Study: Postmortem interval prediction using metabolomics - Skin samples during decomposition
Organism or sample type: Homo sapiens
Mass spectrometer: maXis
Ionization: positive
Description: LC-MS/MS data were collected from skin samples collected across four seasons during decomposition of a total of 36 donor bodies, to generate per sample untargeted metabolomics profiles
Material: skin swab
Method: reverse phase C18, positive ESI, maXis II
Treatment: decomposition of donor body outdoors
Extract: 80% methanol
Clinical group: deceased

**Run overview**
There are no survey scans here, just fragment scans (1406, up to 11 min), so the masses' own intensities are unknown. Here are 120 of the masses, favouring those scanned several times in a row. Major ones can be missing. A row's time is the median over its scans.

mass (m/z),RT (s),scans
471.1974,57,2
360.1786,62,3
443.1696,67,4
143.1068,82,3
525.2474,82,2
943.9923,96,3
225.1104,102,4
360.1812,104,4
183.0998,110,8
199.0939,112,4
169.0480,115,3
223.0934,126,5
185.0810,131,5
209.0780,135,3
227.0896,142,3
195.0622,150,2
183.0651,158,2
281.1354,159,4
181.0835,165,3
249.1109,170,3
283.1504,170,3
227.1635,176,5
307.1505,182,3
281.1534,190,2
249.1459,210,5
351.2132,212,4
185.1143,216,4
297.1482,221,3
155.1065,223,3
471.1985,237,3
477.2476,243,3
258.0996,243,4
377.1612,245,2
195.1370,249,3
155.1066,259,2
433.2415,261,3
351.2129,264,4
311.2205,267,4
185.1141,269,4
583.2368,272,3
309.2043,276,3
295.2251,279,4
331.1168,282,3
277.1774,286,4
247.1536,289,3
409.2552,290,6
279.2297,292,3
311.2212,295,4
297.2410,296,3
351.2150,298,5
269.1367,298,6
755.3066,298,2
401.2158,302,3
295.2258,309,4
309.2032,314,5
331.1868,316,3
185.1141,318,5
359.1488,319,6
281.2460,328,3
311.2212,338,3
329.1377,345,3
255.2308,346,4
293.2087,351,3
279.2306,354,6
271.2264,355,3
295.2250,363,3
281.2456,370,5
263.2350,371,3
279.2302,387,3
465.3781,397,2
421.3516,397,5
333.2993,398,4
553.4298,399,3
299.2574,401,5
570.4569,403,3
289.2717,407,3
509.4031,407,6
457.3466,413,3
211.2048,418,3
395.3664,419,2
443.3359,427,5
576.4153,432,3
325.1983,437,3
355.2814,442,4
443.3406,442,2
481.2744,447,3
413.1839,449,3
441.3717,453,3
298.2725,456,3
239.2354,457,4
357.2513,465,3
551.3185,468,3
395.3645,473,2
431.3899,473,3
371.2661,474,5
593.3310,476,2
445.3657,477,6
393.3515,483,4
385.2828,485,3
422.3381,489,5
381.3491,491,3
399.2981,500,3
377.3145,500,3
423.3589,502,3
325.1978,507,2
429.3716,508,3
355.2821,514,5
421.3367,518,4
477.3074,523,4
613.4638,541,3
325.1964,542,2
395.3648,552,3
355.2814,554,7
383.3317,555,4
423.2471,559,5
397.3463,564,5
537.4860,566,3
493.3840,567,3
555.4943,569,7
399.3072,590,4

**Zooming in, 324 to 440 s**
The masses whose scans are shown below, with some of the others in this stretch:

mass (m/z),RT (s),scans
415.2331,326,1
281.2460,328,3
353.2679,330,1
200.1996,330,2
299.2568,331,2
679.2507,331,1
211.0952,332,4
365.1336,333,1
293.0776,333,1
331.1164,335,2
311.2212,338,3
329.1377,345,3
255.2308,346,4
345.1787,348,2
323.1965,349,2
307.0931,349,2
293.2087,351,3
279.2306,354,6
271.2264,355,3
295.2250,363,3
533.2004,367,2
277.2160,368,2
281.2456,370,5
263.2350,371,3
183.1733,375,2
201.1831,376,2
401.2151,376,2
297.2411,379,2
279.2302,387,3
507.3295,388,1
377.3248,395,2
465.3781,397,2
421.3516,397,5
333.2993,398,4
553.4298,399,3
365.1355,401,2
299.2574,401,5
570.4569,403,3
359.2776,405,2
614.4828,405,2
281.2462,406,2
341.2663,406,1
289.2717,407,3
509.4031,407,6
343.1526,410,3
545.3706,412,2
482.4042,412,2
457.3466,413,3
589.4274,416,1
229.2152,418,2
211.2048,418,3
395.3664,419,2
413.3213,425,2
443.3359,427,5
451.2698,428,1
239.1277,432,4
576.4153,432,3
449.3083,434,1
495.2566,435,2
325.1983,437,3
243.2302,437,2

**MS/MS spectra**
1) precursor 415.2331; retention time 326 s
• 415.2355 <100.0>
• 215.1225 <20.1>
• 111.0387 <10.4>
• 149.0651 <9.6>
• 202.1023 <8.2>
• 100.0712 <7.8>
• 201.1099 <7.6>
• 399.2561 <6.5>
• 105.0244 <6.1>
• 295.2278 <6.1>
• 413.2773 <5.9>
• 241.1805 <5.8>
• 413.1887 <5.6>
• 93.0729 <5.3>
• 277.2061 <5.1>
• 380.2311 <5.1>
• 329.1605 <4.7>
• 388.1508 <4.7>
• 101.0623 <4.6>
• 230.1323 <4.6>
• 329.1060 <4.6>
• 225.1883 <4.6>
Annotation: Not annotated.

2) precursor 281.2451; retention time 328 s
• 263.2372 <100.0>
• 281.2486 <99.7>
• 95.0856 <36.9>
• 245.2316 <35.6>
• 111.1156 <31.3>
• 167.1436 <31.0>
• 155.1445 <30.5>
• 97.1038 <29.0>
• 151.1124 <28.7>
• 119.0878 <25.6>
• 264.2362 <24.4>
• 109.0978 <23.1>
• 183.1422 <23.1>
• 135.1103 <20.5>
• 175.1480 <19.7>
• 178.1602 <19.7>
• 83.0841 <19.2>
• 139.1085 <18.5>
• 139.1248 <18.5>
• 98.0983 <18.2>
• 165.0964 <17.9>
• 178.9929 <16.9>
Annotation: Ion formula C18H33O2+; adduct and structure open.

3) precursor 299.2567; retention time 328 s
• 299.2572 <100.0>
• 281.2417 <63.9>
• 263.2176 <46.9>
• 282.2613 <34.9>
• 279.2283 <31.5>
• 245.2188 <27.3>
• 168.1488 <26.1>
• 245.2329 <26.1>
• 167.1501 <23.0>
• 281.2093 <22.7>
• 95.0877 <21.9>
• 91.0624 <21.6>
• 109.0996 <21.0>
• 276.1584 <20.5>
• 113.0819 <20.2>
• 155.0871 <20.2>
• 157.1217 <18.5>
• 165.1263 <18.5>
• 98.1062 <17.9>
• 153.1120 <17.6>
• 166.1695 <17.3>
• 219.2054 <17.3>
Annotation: Tentative composition C18H35O3+. Much of the strong signal is not assigned to this ion.

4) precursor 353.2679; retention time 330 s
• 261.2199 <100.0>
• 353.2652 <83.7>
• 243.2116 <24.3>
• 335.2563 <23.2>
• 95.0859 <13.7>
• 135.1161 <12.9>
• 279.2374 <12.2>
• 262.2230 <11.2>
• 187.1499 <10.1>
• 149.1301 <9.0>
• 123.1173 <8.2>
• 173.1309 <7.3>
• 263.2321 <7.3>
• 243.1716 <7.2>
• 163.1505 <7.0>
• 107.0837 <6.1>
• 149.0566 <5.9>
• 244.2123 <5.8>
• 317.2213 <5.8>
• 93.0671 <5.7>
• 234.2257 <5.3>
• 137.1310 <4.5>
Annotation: C21H37O4+; most likely C21H36O4 as [M+H]+. No structure assigned. Estimated probability 0.89.
Fragment ions:
m/z 95.0859 C7H11+
m/z 123.1173 C9H15+
m/z 135.1161 C10H15+
m/z 137.1310 C10H17+
m/z 173.1309 C13H17+
m/z 187.1499 C14H19+
m/z 243.2116 C18H27+
m/z 261.2199 C18H29O+ (loss of C3H8O3)
m/z 335.2563 C21H35O3+ (loss of H2O)
m/z 353.2652 precursor

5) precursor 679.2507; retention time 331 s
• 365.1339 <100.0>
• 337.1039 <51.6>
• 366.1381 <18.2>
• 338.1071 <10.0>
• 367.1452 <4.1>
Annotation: C38H40NaO10+; most likely C19H20O5 as [2M+Na]+. No structure assigned. This ion alone may not settle the call. Estimated probability 0.79.

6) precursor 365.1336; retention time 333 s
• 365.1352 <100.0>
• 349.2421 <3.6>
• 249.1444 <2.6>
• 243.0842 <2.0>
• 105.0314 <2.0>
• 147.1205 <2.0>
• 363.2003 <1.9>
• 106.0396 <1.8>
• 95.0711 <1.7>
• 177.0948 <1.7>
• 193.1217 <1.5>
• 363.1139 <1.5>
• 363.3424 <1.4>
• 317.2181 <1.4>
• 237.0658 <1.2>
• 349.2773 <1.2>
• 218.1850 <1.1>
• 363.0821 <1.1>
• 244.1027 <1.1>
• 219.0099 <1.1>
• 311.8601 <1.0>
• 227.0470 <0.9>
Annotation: Ion formula C20H22NaO5+; adduct and structure open. This ion alone may not settle the call.

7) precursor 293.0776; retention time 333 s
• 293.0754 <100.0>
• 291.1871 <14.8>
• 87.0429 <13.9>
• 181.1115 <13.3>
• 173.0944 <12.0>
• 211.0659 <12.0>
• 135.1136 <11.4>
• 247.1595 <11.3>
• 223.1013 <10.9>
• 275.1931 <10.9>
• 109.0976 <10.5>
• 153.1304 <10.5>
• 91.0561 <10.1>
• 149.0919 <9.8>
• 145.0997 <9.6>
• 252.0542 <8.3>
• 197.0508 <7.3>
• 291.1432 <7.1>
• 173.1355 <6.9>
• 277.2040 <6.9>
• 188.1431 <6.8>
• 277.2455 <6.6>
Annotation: Tentative composition C16H14NaO4+.

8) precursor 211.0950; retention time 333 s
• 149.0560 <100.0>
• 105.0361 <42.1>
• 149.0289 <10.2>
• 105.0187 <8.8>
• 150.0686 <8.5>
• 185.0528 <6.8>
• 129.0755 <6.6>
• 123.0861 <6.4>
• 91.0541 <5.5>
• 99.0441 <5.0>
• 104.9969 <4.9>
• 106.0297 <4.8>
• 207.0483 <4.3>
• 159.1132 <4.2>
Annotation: Ion formula C11H15O4+; adduct and structure open. A better scan would help confirm this. Much of the strong signal is not assigned to this ion.

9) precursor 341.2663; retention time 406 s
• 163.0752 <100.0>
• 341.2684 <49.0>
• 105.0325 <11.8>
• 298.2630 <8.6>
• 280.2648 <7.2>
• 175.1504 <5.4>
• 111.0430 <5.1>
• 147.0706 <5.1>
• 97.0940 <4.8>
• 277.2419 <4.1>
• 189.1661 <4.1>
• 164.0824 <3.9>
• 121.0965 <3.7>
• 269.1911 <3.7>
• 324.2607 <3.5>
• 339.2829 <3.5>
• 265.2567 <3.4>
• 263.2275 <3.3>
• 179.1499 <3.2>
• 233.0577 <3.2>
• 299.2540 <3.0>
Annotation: Tentative composition C20H37O4+. This ion alone may not settle the call. Estimated probability 0.88.
Fragment ions:
m/z 105.0325 C7H5O+
m/z 111.0430 C6H7O2+
m/z 163.0752 C10H11O2+
m/z 341.2684 precursor

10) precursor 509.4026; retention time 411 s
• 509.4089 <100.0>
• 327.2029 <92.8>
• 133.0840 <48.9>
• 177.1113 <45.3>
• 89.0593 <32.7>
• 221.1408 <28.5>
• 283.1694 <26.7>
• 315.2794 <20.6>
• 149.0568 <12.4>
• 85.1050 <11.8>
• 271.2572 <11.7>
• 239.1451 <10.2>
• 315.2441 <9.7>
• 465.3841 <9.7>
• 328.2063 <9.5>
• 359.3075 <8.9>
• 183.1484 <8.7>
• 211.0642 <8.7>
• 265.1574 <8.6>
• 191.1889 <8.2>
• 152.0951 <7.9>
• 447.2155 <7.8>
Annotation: C27H57O8+; most likely C27H56O8 as [M+H]+. No structure assigned. A better scan would help confirm this. Estimated probability 0.84.
Possible structures for C27H56O8 [M+H]+ (probability):
CCCCCCCCCCCCCOCCOCCOCCOCCOCCOCCOCCO 0.22
CC(C)CCCCCCCCCCOCCOCCOCCOCCOCCOCCOCCO 0.09
none of these 0.69
Fragment ions:
m/z 327.2029 C14H31O8+
m/z 465.3841 C25H53O7+ (loss of C2H4O)
m/z 509.4089 precursor

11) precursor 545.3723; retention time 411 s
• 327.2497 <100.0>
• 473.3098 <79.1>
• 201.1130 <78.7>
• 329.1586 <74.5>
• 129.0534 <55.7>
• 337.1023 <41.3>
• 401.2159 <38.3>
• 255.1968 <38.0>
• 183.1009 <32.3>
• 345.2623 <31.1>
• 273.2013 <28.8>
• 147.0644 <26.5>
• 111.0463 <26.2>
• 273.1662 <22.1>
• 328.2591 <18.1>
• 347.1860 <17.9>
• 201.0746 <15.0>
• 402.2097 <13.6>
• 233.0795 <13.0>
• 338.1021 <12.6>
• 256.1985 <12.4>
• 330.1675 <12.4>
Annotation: Tentative composition C29H53O9+. Estimated probability 0.51.
Fragment ions:
m/z 129.0534 C6H9O3+
m/z 147.0644 C6H11O4+
m/z 183.1009 C10H15O3+
m/z 201.0746 C9H13O5+
m/z 201.1130 C10H17O4+
m/z 233.0795 C13H13O4+
m/z 255.1968 C15H27O3+
m/z 273.1662 C21H21+
m/z 327.2497 C19H35O4+
m/z 329.1586 C16H25O7+
m/z 345.2623 C19H37O5+
m/z 401.2159 C20H33O8+
m/z 473.3098 C25H45O8+ (loss of C4H8O)

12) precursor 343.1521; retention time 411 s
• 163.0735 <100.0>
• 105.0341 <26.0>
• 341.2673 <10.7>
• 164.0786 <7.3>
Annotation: Ion formula C20H23O5+; adduct and structure open. A better scan would help confirm this. Much of the strong signal is not assigned to this ion.

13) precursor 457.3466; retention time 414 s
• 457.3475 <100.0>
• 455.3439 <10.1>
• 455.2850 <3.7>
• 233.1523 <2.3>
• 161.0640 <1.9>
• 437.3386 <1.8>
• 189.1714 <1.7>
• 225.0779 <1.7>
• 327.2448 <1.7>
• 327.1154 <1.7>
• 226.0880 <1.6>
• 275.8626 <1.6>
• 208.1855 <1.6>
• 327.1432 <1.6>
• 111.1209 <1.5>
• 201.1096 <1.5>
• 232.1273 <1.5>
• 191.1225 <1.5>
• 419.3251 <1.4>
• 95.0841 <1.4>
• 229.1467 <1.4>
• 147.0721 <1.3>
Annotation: Neutral losses: HF to 437.3386.

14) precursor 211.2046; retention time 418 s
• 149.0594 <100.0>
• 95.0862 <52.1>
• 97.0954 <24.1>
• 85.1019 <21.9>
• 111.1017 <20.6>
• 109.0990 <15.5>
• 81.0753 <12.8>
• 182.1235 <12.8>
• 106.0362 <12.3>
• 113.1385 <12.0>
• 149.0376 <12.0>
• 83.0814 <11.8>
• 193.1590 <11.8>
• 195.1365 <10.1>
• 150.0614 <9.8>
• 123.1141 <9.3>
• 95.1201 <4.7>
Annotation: Ion formula C14H27O+; adduct and structure open. A better scan would help confirm this. Much of the strong signal is not assigned to this ion.

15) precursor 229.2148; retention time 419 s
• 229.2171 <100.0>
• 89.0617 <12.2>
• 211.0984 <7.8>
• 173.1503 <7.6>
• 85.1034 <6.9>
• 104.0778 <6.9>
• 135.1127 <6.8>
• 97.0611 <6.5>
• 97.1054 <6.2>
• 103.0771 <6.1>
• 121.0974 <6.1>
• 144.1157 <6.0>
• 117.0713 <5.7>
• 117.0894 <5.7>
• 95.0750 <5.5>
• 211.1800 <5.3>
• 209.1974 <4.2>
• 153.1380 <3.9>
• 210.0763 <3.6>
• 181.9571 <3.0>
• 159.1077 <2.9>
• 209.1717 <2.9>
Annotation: Ion formula C14H29O2+; adduct and structure open. A better scan would help confirm this.

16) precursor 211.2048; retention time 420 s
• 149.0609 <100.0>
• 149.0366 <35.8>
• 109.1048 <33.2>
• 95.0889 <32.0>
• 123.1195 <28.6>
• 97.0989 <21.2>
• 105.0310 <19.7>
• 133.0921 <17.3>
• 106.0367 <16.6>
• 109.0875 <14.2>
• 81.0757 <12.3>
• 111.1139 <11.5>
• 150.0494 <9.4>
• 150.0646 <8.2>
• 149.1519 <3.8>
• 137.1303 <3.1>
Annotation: Ion formula C14H27O+; adduct and structure open. A better scan would help confirm this. Much of the strong signal is not assigned to this ion.

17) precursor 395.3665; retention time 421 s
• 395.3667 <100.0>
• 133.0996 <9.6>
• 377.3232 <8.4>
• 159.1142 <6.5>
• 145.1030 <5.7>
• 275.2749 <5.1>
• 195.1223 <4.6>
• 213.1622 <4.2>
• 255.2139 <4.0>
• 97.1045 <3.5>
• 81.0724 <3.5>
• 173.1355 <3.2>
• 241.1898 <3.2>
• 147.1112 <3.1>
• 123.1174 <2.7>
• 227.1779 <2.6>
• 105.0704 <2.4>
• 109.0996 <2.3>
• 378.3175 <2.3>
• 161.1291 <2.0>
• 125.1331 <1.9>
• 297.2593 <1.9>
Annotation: Tentative composition C29H47+.

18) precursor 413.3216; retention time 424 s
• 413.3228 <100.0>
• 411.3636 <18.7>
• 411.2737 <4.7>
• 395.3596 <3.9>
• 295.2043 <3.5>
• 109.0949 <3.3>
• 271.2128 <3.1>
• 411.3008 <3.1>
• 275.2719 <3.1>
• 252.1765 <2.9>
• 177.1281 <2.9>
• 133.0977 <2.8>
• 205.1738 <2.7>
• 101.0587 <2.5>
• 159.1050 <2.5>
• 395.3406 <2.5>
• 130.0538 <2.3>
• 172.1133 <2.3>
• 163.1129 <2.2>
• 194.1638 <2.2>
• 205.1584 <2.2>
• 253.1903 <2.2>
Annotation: Tentative composition C24H45O5+. A better scan would help confirm this.

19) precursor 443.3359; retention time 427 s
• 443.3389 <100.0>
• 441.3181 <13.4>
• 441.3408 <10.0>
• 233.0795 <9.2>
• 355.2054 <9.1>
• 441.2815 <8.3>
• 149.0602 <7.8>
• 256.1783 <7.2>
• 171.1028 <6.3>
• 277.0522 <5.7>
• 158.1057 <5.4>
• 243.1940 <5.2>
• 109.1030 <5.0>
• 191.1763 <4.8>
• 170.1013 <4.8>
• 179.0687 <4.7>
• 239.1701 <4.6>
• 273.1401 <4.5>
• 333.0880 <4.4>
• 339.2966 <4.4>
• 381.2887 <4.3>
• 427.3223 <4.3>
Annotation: Fragments with one fitting formula: 109.1030 C8H13+.

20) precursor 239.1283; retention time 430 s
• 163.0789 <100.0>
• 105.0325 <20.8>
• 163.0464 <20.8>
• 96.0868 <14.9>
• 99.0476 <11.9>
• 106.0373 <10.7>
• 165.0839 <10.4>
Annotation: Ion formula C13H19O4+; adduct and structure open. A better scan would help confirm this. Much of the strong signal is not assigned to this ion.

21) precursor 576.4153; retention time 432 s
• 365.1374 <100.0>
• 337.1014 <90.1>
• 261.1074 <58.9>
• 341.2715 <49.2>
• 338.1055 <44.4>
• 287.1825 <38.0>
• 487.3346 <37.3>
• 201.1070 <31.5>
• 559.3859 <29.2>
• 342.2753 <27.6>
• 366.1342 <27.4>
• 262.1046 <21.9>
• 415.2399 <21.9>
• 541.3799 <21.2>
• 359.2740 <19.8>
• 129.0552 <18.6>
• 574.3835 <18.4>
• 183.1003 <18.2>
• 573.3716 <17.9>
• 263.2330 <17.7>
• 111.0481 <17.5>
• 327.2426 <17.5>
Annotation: Tentative composition C30H58NO9+. A better scan would help confirm this. Much of the strong signal is not assigned to this ion.

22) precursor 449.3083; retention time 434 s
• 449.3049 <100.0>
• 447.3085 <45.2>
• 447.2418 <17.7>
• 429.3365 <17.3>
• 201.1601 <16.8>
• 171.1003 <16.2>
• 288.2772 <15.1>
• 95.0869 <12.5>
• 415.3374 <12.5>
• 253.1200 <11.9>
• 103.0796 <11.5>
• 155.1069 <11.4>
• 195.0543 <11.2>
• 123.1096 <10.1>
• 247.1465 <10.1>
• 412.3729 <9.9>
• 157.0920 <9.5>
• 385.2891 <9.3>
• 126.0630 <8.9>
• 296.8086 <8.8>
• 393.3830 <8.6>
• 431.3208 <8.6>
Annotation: Fragments with one fitting formula: 95.0869 C7H11+.

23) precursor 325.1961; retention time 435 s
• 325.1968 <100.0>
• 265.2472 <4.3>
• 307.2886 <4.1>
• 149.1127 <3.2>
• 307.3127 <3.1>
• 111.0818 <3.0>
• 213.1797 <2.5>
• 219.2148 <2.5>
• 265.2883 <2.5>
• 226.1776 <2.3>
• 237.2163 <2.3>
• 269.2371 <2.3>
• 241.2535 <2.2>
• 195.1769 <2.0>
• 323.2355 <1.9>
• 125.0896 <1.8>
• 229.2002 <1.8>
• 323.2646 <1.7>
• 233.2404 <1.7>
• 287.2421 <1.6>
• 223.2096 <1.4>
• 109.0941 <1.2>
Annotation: Ion formula C16H30NaO5+; adduct and structure open. This ion alone may not settle the call.

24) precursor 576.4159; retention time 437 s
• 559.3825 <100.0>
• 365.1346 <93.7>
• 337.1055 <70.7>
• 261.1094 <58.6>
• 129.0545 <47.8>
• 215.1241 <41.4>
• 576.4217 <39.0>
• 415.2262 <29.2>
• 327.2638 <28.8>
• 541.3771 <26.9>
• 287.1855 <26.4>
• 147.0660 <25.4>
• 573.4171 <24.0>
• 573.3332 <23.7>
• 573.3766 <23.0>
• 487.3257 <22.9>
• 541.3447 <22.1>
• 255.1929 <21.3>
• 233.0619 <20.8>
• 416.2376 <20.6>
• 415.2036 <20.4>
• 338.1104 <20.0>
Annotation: Tentative composition C30H58NO9+. A better scan would help confirm this.

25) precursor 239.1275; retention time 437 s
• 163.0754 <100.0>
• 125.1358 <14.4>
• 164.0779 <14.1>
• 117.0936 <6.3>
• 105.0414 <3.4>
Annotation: C13H19O4+; most likely C13H18O4 as [M+H]+. No structure assigned. A better scan would help confirm this. Estimated probability 0.93.
Fragment ions:
m/z 163.0754 C10H11O2+ (loss of C3H8O2)

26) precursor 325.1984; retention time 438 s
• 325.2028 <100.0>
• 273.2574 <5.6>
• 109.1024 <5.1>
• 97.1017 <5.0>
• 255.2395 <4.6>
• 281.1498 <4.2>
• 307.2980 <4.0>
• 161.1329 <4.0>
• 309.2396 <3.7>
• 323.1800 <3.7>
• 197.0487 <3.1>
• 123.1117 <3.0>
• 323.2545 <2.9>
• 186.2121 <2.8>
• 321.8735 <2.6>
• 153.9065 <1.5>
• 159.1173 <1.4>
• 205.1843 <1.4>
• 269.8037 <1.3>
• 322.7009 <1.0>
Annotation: Fragments with one fitting formula: 159.1173 C12H15+, 109.1024 C8H13+, 97.1017 C7H13+.

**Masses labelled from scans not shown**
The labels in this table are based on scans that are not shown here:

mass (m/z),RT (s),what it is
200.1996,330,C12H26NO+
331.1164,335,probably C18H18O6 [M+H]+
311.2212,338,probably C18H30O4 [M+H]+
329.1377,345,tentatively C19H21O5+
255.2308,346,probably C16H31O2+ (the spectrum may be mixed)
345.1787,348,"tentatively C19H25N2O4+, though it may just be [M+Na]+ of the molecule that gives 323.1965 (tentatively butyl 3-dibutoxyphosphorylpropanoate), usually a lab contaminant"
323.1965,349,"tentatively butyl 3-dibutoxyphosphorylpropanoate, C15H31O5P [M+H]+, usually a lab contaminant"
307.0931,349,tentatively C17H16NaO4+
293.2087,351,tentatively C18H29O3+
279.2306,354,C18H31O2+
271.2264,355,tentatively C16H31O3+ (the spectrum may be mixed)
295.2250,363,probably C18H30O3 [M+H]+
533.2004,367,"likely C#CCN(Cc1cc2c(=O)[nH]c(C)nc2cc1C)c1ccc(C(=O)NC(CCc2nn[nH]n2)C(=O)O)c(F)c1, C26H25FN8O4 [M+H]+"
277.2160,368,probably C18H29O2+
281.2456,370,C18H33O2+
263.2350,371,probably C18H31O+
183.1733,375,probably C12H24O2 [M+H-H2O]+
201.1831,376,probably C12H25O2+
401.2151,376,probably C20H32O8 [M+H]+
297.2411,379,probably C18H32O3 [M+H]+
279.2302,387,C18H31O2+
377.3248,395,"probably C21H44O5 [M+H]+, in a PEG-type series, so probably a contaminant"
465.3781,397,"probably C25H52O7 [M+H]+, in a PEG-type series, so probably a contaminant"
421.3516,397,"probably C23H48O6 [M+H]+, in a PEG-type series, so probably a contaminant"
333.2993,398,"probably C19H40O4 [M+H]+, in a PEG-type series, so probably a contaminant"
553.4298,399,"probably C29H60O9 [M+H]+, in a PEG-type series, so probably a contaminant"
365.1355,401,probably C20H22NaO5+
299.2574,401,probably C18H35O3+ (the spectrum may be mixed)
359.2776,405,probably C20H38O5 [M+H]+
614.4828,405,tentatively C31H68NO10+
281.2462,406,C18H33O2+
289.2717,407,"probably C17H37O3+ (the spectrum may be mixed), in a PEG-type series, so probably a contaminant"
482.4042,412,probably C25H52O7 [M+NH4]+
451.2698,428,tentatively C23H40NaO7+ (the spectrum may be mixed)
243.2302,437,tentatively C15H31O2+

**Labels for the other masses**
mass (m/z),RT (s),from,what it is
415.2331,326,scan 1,unknown
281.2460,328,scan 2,probably C18H33O2+
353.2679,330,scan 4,probably C21H36O4 [M+H]+
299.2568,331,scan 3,tentatively C18H35O3+ (the spectrum may be mixed)
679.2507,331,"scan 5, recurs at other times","probably C19H20O5 [2M+Na]+ (perhaps background, or a peak's tail)"
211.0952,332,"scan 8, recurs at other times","probably C11H15O4+ (the spectrum may be mixed) (perhaps background, or a peak's tail)"
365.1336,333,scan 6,probably C20H22NaO5+
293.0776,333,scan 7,tentatively C16H14NaO4+
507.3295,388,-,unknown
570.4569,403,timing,"probably [M+NH4]+ of the molecule that gives 553.4298 (C29H60O9), in a PEG-type series, so probably a contaminant"
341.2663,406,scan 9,tentatively C20H37O4+
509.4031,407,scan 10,"probably C27H56O8 [M+H]+, in a PEG-type series, so probably a contaminant"
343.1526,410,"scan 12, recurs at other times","probably C20H23O5+ (the spectrum may be mixed) (perhaps background, or a peak's tail)"
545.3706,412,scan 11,tentatively C29H53O9+
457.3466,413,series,"probably an ethoxylated polymer, in a series 44.026 Da apart in neutral mass"
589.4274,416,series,"probably an ethoxylated polymer, in a series 44.026 Da apart in neutral mass"
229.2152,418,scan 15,probably C14H29O2+
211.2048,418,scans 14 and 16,probably C14H27O+ (the spectrum may be mixed)
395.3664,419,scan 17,tentatively C29H47+
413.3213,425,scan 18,"tentatively C24H45O5+, in a PEG-type series, so probably a contaminant"
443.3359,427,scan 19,unknown
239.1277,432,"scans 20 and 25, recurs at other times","probably C13H18O4 [M+H]+ (perhaps background, or a peak's tail)"
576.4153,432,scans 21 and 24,tentatively C30H58NO9+ (the spectrum may be mixed)
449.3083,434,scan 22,unknown
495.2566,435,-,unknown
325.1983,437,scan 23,probably C16H30NaO5+

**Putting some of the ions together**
- At 399 s, 2 masses probably come from one molecule, C29H60O9, in a PEG-type series, so probably a contaminant: 553.4298 [M+H]+ and 570.4569 [M+NH4]+.